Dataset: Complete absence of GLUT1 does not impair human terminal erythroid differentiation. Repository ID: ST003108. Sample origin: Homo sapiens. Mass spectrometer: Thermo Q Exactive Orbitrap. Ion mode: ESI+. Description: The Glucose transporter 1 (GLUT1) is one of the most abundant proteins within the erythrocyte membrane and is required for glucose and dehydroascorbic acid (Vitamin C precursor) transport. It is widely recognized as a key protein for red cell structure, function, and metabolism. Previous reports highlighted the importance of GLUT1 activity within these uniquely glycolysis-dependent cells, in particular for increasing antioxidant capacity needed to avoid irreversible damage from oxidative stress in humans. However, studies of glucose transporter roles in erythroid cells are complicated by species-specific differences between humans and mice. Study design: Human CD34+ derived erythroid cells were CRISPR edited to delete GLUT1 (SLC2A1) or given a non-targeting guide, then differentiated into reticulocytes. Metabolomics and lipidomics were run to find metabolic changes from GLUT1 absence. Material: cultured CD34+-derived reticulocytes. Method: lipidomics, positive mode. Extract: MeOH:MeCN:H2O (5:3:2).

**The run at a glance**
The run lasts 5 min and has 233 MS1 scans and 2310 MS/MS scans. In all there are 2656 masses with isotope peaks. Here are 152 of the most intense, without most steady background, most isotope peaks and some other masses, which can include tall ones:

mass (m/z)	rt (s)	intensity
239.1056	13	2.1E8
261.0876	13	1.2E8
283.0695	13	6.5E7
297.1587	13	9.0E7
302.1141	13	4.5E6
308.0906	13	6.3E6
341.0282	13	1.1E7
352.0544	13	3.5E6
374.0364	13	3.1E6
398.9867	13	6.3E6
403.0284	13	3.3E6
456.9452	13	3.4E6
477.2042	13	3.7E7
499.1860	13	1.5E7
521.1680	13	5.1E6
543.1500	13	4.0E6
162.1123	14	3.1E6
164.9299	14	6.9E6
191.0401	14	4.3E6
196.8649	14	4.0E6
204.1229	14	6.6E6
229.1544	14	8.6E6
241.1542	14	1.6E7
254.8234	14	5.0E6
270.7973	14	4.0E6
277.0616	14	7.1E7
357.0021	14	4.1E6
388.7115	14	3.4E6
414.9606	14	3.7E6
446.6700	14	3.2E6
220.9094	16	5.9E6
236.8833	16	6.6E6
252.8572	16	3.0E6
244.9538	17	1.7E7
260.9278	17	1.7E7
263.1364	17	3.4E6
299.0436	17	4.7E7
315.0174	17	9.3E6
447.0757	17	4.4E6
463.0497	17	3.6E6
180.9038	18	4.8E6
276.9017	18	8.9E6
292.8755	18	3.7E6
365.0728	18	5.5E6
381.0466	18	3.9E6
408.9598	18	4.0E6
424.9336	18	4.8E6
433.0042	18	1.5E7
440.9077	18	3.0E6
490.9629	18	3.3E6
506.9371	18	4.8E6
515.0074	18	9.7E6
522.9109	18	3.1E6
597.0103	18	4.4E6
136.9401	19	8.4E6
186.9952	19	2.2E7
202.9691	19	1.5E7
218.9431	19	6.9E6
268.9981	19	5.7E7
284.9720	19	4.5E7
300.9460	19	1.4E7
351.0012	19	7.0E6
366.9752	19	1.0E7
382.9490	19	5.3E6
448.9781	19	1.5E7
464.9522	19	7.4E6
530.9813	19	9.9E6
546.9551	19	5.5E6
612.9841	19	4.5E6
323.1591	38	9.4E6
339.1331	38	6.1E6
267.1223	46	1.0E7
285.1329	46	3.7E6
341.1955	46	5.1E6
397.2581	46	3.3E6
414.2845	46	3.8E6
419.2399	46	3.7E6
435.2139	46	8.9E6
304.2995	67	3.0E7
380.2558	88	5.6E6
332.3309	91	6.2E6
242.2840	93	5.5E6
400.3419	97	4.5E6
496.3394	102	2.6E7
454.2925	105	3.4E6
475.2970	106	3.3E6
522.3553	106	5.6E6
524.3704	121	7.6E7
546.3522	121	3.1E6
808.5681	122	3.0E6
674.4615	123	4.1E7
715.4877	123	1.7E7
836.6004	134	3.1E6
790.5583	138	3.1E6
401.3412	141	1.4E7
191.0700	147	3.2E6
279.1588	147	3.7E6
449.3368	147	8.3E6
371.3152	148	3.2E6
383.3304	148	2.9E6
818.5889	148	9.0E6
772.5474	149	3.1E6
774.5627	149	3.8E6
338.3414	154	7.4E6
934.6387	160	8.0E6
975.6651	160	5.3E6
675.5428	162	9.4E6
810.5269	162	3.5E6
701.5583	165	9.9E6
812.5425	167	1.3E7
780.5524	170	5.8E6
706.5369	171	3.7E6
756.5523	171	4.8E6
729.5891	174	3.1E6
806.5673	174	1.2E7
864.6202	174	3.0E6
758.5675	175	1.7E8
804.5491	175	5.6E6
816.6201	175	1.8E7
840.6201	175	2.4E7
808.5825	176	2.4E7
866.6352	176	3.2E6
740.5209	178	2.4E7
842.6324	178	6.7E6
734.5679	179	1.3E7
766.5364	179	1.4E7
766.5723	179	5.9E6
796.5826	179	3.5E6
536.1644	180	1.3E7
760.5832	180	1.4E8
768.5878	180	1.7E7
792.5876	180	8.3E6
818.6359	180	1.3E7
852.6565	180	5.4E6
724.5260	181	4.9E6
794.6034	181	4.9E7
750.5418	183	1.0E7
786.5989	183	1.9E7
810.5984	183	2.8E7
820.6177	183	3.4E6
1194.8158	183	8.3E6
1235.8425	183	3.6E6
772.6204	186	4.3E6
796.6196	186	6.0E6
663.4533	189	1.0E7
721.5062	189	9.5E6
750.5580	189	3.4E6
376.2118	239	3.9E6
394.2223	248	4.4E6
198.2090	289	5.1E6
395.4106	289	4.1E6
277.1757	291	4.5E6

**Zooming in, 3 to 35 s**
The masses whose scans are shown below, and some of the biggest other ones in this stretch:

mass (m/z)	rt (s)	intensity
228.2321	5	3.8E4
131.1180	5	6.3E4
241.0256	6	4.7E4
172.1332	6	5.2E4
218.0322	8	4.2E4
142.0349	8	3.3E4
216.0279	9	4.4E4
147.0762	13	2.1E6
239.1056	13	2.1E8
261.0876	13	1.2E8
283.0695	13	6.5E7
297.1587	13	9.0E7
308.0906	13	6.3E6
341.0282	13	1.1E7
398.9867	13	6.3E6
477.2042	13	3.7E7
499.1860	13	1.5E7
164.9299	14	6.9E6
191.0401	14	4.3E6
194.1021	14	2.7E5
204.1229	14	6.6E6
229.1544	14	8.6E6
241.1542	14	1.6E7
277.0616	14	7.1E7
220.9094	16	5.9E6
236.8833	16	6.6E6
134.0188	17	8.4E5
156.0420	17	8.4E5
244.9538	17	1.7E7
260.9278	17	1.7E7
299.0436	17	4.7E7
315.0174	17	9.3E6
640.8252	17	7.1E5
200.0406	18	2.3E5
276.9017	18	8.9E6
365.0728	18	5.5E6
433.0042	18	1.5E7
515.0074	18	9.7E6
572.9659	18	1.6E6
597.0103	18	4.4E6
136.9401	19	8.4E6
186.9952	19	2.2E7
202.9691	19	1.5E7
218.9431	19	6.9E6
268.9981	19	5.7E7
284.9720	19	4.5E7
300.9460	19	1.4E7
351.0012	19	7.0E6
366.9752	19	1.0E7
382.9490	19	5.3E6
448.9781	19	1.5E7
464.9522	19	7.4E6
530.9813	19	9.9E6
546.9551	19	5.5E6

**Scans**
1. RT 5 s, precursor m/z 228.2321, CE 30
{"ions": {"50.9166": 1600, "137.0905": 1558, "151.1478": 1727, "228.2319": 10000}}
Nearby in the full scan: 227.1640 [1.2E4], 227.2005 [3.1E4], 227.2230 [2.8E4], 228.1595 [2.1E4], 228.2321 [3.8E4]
Composition C14H30NO+; not identified further. The spectrum may be mixed.

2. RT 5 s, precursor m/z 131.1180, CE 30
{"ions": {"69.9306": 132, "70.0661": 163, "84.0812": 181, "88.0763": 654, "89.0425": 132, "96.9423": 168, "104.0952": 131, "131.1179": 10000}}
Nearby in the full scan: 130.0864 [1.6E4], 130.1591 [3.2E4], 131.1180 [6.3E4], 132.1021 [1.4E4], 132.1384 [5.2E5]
Ion C6H15N2O+, likely [M+H]+ of C6H14N2O; structure open. Confidence 0.83.
Assigned peaks: 131.1179 = precursor; 88.0763 = C4H10NO+ (C2H5N lost); 84.0812 = C5H10N+ (CH5NO lost); 70.0661 = C4H8N+ (C2H7NO lost)
Candidates for C6H14N2O [M+H]+, with the chance of each: 0.24 1-Piperazineethanol, OCCN1CCNCC1; 0.76 none of these

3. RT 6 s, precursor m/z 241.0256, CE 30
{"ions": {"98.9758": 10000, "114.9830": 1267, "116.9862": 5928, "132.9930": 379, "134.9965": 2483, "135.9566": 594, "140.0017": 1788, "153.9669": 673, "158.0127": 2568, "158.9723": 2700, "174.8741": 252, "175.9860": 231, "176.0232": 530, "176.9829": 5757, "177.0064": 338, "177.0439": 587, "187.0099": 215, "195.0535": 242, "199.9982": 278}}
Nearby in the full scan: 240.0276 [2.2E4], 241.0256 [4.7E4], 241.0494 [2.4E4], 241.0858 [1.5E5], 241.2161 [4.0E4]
Reads as inorganic or metal-containing ion. Confidence 0.80. The spectrum may be mixed.

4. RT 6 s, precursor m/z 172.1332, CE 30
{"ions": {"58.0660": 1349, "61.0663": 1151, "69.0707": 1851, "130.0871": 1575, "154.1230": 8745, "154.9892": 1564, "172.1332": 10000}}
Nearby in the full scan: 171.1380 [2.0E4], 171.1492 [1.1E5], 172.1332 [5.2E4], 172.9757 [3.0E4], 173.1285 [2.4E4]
Ion C9H18NO2+, likely [M+H]+ of C9H17NO2; structure open. Confidence 0.83.
Assigned peaks: 172.1332 = precursor; 154.1230 = C9H16NO+ (H2O lost); 130.0871 = C6H12NO2+ (C3H6 lost); 69.0707 = C5H9+ (C4H9NO2 lost); 58.0660 = C3H8N+ (C6H10O2 lost)

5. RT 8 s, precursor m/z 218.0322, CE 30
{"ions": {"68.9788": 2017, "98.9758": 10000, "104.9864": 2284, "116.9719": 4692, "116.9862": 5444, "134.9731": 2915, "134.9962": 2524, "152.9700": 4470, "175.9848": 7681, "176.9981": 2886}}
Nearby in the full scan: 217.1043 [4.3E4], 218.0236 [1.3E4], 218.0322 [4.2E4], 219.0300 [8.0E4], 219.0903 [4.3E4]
Reads as inorganic or metal-containing ion. Confidence 0.80. The spectrum may be mixed.

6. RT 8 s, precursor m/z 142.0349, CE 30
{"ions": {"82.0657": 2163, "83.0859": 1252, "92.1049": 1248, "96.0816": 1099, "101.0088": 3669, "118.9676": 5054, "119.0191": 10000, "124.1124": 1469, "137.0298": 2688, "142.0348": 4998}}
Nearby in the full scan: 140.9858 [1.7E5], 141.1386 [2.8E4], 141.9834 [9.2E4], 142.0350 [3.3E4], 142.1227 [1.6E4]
No formula scored well. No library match. The spectrum may be mixed.

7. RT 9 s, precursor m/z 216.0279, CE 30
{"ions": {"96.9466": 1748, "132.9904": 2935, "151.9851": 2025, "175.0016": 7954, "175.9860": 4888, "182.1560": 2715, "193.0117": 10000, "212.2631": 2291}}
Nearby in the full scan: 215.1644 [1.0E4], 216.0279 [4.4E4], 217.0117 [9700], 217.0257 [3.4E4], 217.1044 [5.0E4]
Probably not a sample metabolite as such: nickel adduct ion, NiC6H12N3O2+. Confidence 0.53.

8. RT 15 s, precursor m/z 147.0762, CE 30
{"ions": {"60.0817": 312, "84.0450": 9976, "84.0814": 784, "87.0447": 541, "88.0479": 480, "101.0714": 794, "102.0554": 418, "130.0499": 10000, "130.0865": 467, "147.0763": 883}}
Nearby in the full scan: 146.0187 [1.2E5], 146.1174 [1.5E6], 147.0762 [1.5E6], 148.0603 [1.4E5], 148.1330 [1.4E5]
Glutamine, C5H10N2O3, [M+H]+, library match (level 2). SMILES N=C(O)CCC(N)C(=O)O. Compound class: Organic acids and derivatives / Carboxylic acids and derivatives.
Assigned peaks: 147.0763 = precursor; 130.0499 = C5H8NO3+ (NH3 lost); 102.0554 = C4H8NO2+ (CH3NO lost); 101.0714 = C4H9N2O+ (CH2O2 lost); 84.0450 = C4H6NO+ (CH5NO2 lost)

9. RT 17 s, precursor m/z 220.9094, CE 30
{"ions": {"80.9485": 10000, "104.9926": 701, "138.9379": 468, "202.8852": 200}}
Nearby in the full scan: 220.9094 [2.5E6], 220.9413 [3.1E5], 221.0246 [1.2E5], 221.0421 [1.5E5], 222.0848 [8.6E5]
Probably not a sample metabolite as such: salt cluster ion, C2H3O2Cl2Na4+. Confidence 0.97.

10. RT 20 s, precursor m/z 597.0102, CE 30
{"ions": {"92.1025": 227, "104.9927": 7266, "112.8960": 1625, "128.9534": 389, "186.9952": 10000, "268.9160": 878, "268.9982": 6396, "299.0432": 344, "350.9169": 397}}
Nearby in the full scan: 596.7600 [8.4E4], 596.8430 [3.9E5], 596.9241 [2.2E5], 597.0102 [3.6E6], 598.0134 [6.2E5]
Probably not a sample metabolite as such: salt cluster ion, C14H21O14Na8+. Confidence 0.94.

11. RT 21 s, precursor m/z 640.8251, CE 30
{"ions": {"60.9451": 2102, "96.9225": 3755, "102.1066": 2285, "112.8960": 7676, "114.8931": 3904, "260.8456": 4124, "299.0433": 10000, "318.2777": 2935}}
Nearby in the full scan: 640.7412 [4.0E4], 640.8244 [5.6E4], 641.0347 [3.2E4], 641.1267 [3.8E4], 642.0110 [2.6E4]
Reads as inorganic or metal-containing ion. Confidence 0.65. The spectrum may be mixed.

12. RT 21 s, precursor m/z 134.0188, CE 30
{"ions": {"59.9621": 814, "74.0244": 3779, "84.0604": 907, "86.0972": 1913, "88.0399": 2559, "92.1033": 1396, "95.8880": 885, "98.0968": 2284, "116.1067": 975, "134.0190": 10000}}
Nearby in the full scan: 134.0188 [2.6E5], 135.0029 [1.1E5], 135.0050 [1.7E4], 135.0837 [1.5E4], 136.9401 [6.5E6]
No formula scored well. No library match.

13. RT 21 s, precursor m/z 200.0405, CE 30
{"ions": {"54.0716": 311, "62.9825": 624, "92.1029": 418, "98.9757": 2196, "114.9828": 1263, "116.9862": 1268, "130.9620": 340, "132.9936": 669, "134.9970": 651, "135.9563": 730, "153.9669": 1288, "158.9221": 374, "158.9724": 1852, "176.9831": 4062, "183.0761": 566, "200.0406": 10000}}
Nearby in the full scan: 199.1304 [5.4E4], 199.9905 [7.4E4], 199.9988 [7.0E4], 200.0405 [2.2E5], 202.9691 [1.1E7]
Reads as inorganic or metal-containing ion. Confidence 0.80. The spectrum may be mixed.

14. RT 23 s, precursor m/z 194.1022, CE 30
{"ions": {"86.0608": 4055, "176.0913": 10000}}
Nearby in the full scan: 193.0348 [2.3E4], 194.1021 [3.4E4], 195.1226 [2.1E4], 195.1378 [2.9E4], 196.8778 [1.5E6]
Ion C7H16NO5+, likely [M+H]+ of C7H15NO5; structure open. This scan alone may not settle the call. Confidence 0.77. The spectrum may be mixed.
Assigned peaks: 176.0913 = C7H14NO4+ (H2O lost); 86.0608 = C4H8NO+ (C3H8O4 lost)
Candidates for C7H15NO5 [M+H]+, with the chance of each: 0.23 beta-Homomannojirimycin, OCC1NC(CO)C(O)C(O)C1O; 0.08 N-Methylglucosamine, CNC(C=O)C(O)C(O)C(O)CO; 0.69 none of these

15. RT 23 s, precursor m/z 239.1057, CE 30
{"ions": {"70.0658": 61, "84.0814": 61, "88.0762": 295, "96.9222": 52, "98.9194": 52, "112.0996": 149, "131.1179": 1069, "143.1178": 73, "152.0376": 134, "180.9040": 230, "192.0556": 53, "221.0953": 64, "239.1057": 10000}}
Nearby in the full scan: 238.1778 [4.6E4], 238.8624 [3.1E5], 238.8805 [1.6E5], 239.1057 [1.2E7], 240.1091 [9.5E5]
C8H18N2O4S, [M+H]+: 4-(2-Hydroxyethyl)-1-piperazineethanesulfonic acid or an isomer (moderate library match). O=S(=O)([O-])CCN1CC[NH+](CCO)CC1. Class: Organoheterocyclic compounds / Diazinanes.
Assigned peaks: 239.1057 = precursor; 221.0953 = C8H17N2O3S+ (H2O lost); 152.0376 = C4H10NO3S+ (C4H9NO lost); 143.1178 = C7H15N2O+ (CH4O3S lost); 131.1179 = C6H15N2O+ (C2H4O3S lost); 88.0762 = C4H10NO+ (C4H9NO3S lost); 84.0814 = C5H10N+ (C3H9NO4S lost); 70.0658 = C4H8N+ (C4H11NO4S lost)

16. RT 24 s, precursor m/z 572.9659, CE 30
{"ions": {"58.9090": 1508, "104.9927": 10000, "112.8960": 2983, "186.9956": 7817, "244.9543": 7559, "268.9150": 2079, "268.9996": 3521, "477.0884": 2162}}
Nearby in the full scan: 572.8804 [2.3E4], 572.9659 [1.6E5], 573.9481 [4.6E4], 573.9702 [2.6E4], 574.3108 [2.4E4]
Probably not a sample metabolite as such: salt cluster ion, C12H18O12ClNa8+. Confidence 0.81.

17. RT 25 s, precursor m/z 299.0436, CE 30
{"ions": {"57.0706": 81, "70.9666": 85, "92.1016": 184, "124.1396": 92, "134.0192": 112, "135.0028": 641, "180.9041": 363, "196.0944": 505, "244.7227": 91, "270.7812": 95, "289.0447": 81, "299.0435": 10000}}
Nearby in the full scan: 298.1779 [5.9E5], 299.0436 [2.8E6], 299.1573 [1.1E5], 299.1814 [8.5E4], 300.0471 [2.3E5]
Ion formula probably C8H17KN2NaO4S+. Another ion of the same compound would help confirm this.

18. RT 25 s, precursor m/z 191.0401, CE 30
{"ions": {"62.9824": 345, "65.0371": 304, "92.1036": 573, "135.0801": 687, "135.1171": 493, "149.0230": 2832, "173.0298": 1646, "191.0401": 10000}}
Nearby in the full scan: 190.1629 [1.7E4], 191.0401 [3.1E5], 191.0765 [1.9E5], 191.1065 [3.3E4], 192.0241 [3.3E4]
Appears at about the same time as scan 8, and the two masses fit one molecule, C5H10N2O3, as [M+H]+ there and [M+2Na-H]+ here. Without that clue: Mass differences fit H2O to 173.0298. No formula scored well. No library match.

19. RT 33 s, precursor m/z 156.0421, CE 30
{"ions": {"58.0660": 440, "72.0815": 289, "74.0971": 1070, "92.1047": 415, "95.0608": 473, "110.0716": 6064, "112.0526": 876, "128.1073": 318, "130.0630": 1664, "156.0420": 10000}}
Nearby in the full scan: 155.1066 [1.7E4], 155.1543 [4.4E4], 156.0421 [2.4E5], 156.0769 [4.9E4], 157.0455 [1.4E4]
Ion formula probably C3H11NO4P+. This spectrum alone may not be enough to confirm it.

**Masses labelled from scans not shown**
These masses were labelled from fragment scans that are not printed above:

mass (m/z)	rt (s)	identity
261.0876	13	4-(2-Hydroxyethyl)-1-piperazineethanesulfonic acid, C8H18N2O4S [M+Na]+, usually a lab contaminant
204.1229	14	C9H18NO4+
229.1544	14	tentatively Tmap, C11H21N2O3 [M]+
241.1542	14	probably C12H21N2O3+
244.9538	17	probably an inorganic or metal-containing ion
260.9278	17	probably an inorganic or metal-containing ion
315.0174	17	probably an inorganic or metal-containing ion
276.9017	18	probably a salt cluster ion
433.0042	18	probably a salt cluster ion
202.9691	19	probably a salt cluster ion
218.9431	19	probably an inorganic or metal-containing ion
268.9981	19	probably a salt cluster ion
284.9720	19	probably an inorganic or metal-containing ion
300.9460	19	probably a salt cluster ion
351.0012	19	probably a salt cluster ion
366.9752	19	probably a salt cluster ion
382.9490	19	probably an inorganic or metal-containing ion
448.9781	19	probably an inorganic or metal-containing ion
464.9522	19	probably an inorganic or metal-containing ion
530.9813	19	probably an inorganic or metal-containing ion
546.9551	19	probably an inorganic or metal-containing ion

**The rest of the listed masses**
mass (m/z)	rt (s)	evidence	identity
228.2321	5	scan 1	probably C14H30NO+ (the spectrum may be mixed)
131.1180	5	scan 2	probably C6H14N2O [M+H]+
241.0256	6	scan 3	probably an inorganic or metal-containing ion
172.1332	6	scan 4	probably C9H17NO2 [M+H]+
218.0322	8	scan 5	probably an inorganic or metal-containing ion
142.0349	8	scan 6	unassigned
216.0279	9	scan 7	probably a nickel adduct ion
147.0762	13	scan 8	putatively Glutamine, C5H10N2O3 [M+H]+
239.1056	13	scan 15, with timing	probably [M+H]+ of the molecule that gives 261.0876 (C8H18N2O4S), usually a lab contaminant
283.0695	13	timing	probably [M+2Na-H]+ of the molecule that gives 261.0876 (C8H18N2O4S), usually a lab contaminant
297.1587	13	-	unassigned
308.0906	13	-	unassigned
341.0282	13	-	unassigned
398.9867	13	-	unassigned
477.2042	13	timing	probably [2M+H]+ of the molecule that gives 261.0876 (C8H18N2O4S), usually a lab contaminant
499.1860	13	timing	probably [2M+Na]+ of the molecule that gives 261.0876 (C8H18N2O4S), usually a lab contaminant
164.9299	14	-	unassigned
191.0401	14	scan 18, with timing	probably [M+2Na-H]+ of the molecule that gives 147.0762 (putatively Glutamine)
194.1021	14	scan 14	probably C7H15NO5 [M+H]+ (the spectrum may be mixed)
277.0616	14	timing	probably [M+K]+ of the molecule that gives 261.0876 (C8H18N2O4S), usually a lab contaminant
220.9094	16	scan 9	probably a salt cluster ion
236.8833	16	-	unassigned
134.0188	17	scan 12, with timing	probably an in-source fragment of the molecule that gives 299.0436 (tentatively C8H17KN2NaO4S+)
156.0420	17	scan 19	tentatively C3H11NO4P+
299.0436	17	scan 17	tentatively C8H17KN2NaO4S+
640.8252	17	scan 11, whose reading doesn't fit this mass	unassigned
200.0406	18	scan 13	probably an inorganic or metal-containing ion
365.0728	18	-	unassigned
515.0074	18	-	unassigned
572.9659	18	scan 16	probably a salt cluster ion
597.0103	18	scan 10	probably a salt cluster ion
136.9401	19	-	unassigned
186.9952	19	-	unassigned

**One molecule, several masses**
- At 13 s, 2 masses probably come from one molecule, putatively Glutamine (C5H10N2O3): 147.0762 [M+H]+ and 191.0401 [M+2Na-H]+.
- At 13 s, 6 masses probably come from one molecule, 4-(2-Hydroxyethyl)-1-piperazineethanesulfonic acid (C8H18N2O4S), usually a lab contaminant: 261.0876 [M+Na]+, 239.1056 [M+H]+, 277.0616 [M+K]+, 283.0695 [M+2Na-H]+, 477.2042 [2M+H]+ and 499.1860 [2M+Na]+.